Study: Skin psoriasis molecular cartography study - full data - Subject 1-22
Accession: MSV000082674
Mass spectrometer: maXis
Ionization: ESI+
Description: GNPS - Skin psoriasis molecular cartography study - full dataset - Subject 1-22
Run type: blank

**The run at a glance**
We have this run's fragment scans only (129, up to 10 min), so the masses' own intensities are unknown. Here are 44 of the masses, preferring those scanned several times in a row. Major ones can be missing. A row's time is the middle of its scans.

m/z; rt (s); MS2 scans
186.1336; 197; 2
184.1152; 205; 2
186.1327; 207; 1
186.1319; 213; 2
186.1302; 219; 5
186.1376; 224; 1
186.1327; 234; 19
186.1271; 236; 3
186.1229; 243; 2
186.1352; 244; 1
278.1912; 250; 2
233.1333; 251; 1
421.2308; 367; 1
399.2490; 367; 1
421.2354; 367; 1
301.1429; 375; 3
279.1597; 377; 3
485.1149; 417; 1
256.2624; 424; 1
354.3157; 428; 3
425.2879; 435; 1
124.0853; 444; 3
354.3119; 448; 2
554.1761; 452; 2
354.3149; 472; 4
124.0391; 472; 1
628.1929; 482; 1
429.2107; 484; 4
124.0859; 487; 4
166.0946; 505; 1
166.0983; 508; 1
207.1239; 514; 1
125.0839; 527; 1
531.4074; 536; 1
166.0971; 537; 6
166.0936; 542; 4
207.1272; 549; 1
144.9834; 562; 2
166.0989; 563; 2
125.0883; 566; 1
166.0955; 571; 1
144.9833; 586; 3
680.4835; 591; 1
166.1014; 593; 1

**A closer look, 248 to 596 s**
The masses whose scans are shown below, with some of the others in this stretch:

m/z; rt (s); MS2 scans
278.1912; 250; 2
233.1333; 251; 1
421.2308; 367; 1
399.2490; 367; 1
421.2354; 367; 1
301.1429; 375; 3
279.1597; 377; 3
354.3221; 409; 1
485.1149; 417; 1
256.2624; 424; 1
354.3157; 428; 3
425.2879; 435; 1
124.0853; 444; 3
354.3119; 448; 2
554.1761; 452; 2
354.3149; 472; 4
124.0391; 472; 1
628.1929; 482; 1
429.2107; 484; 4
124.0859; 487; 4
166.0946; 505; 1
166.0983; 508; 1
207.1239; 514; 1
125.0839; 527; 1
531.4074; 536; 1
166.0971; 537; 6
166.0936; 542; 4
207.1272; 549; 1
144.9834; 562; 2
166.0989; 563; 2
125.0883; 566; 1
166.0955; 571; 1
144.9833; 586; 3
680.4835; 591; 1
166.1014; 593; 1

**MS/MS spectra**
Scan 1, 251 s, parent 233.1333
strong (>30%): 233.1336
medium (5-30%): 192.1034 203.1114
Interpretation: Best ion formula, uncertain: C18H17+. This scan alone may not settle the call.

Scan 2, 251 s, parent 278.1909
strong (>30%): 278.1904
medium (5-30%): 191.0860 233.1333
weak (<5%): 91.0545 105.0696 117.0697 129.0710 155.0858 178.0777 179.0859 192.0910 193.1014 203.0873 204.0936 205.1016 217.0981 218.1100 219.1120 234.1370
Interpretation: Composition C20H24N+; not identified further. This scan alone may not settle the call. Estimated probability 0.92.
Peak formulas, by exact mass: 91.0545 = C7H7+ loss of C13H17N; 105.0696 = C8H9+ loss of C12H15N; 117.0697 = C9H9+ loss of C11H15N; 155.0858 = C12H11+ loss of C8H13N; 179.0859 = C14H11+ loss of C6H13N; 191.0860 = C15H11+ loss of C5H13N; 193.1014 = C15H13+ loss of C5H11N; 205.1016 = C16H13+ loss of C4H11N; 218.1100 = C17H14+•; 233.1333 = C18H17+ loss of C2H7N; 278.1904 = precursor

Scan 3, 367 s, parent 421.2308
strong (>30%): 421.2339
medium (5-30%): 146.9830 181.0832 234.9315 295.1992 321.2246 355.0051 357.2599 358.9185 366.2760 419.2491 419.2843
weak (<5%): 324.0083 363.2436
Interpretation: Composition C18H39NaO7P+; not identified further. This scan alone may not settle the call.

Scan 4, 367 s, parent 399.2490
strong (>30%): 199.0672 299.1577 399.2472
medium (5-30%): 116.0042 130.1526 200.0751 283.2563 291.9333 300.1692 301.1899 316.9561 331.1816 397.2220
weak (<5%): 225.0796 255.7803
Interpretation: Composition C18H40O7P+; not identified further. Much of the strong signal is not assigned to this ion.

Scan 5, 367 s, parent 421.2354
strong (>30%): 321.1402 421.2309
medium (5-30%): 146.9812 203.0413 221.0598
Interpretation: Composition C18H39NaO7P+; not identified further. This scan alone may not settle the call.

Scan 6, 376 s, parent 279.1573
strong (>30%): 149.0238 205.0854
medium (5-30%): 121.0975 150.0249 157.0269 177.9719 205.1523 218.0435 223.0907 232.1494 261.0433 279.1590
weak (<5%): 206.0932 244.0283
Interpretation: Ion C16H23O4+, likely [M+H]+ of C16H22O4; structure open. Estimated probability 0.81. Class: Benzene and substituted derivatives. This scan alone may not settle the call.
Peak formulas, by exact mass: 149.0238 = C8H5O3+ loss of C8H18O; 205.0854 = C12H13O3+ loss of C4H10O; 279.1590 = precursor

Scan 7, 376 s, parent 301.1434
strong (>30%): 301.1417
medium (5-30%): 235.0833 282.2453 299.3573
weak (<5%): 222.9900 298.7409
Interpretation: Elutes with scan 6, and together they fit one molecule, C16H22O4, as [M+H]+ there and [M+Na]+ here. That would make the ion C16H22NaO4+.

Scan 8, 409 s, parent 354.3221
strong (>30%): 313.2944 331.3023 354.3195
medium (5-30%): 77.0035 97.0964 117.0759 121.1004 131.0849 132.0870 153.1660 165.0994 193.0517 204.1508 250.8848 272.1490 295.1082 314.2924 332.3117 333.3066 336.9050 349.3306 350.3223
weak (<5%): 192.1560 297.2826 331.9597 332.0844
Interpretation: Best ion formula, uncertain: C18H44NO5+. This ion alone may not settle the call.

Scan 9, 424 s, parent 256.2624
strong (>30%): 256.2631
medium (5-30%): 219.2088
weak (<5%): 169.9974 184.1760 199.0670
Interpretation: Best ion formula, uncertain: C16H34NO+.

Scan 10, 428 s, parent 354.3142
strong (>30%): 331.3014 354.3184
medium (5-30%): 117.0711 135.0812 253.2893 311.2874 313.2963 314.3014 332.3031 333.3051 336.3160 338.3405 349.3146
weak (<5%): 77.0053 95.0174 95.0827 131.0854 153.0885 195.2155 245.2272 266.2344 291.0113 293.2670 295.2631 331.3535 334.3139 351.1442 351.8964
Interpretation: Low-mass fragments fit 135.0812 C9H11O+, 131.0854 C10H11+.

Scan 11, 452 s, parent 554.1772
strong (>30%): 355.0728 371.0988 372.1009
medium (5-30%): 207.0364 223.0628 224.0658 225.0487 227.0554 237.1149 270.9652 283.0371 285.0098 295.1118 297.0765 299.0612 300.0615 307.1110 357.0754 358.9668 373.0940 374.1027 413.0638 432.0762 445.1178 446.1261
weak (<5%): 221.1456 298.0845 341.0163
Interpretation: Likely siloxane background ion. This scan alone may not settle the call. Estimated probability 0.93.

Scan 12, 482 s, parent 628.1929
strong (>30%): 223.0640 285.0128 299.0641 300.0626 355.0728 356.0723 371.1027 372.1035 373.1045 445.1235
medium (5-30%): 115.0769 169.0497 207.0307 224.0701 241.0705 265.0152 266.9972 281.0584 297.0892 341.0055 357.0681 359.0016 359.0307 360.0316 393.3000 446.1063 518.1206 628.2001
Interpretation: Likely siloxane background ion. This scan alone may not settle the call. Estimated probability 0.93.

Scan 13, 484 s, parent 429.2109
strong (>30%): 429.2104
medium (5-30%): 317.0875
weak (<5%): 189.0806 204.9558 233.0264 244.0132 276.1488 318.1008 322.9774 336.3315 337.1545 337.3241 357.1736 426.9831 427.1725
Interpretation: Best ion formula, uncertain: C20H38NaO4S2+. This ion alone may not settle the call.

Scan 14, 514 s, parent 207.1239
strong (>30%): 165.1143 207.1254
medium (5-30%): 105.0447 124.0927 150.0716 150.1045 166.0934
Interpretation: Ion C10H15N4O+, likely [M+H]+ of C10H14N4O; structure open. Estimated probability 0.82.
Peak formulas, by exact mass: 105.0447 = C6H5N2+ loss of C4H10N2O; 165.1143 = C8H13N4+ loss of C2H2O; 207.1254 = precursor

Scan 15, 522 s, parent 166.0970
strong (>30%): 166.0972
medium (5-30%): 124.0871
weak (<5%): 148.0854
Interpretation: Ion C8H12N3O+, likely [M+H]+ of C8H11N3O; structure open. This scan alone may not settle the call. Estimated probability 0.80.
Peak formulas, by exact mass: 124.0871 = C6H10N3+ loss of C2H2O; 166.0972 = precursor

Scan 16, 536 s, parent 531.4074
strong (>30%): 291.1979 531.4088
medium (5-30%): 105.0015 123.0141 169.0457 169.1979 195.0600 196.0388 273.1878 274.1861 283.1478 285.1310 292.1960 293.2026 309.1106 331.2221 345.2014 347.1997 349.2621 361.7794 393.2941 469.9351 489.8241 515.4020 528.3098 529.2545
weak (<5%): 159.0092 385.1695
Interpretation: Likely CCCCCCCCCCCCOC(=O)CCSCCC(=O)OCCCCCCC(O)CCCCC or a close isomer (C30H58O5S, [M+H]+).

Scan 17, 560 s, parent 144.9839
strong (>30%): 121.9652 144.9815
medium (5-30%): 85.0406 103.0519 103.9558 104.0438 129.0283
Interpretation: Likely inorganic or metal-containing ion. Estimated probability 0.80.

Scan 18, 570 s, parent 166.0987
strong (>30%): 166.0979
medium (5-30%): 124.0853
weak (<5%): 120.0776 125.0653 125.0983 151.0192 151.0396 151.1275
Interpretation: Best ion formula, uncertain: C8H12N3O+. This scan alone may not settle the call.

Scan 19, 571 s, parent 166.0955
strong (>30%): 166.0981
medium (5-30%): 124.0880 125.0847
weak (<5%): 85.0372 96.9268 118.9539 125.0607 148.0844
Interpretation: Precursor loses H2O to 148.0844.

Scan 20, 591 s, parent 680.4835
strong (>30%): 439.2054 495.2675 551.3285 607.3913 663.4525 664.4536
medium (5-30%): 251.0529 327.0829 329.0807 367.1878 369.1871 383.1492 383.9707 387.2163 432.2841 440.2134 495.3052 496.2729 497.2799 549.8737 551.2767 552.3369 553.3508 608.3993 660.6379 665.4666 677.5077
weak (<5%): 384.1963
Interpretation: Likely Tris(2,4-di-tert-butylphenyl)phosphate, CC(C)(C)c1ccc(OP(=O)(Oc2ccc(C(C)(C)C)cc2C(C)(C)C)Oc2ccc(C(C)(C)C)cc2C(C)(C)C)c(C(C)(C)C)c1 (C42H63O4P, [M+NH4]+). Estimated probability 0.76. Class: Organic phosphoric acids and derivatives.
Peak formulas, by exact mass: 439.2054 = C26H32O4P+; 440.2134 = C26H33O4P+•; 495.2675 = C30H40O4P+ loss of C12H27N; 495.3052 = C31H44O3P+ loss of C11H23NO; 497.2799 = C30H42O4P+ loss of C12H25N; 551.3285 = C34H48O4P+ loss of C8H19N; 552.3369 = C34H49O4P+•; 607.3913 = C38H56O4P+ loss of C4H11N; 608.3993 = C38H57O4P+•; 663.4525 = C42H64O4P+ loss of NH3
Candidates for C42H63O4P [M+NH4]+, with the chance of each: Tris(2,4-di-tert-butylphenyl)phosphate, CC(C)(C)c1ccc(OP(=O)(Oc2ccc(C(C)(C)C)cc2C(C)(C)C)Oc2ccc(C(C)(C)C)cc2C(C)(C)C)c(C(C)(C)C)c1 (76%); something else (24%)

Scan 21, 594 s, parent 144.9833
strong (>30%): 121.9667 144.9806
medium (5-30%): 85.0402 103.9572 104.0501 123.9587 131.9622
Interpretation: No annotation.

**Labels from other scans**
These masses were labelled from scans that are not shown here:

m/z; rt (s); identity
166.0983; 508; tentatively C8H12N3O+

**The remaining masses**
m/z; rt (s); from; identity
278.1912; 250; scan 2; probably C20H24N+
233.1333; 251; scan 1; tentatively C18H17+
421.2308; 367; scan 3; probably C18H39NaO7P+
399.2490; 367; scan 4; probably C18H40O7P+ (the spectrum may be mixed)
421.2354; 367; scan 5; probably C18H39NaO7P+
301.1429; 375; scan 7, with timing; probably [M+Na]+ of the molecule that gives 279.1597 (C16H22O4)
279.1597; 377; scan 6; probably C16H22O4 [M+H]+
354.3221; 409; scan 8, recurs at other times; tentatively C18H44NO5+ (perhaps background, or a peak's tail)
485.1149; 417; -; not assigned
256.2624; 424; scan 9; tentatively C16H34NO+
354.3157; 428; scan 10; not assigned
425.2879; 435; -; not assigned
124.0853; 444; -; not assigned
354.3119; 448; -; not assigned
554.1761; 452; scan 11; probably a siloxane background ion
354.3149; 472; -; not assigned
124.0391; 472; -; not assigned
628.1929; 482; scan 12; probably a siloxane background ion
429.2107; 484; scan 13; tentatively C20H38NaO4S2+
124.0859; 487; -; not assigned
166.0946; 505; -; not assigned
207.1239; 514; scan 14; probably C10H14N4O [M+H]+
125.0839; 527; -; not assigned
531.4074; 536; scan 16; likely CCCCCCCCCCCCOC(=O)CCSCCC(=O)OCCCCCCC(O)CCCCC or an isomer, C30H58O5S [M+H]+, usually a lab contaminant
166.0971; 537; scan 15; probably C8H11N3O [M+H]+
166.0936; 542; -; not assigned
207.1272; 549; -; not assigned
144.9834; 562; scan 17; probably an inorganic or metal-containing ion
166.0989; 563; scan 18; tentatively C8H12N3O+
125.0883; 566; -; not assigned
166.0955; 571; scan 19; not assigned
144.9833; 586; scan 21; not assigned
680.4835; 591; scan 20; likely Tris(2,4-di-tert-butylphenyl)phosphate, C42H63O4P [M+NH4]+, usually a lab contaminant
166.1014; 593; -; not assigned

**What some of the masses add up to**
- At 377 s, 2 masses probably come from one molecule, C16H22O4: 279.1597 [M+H]+ and 301.1429 [M+Na]+.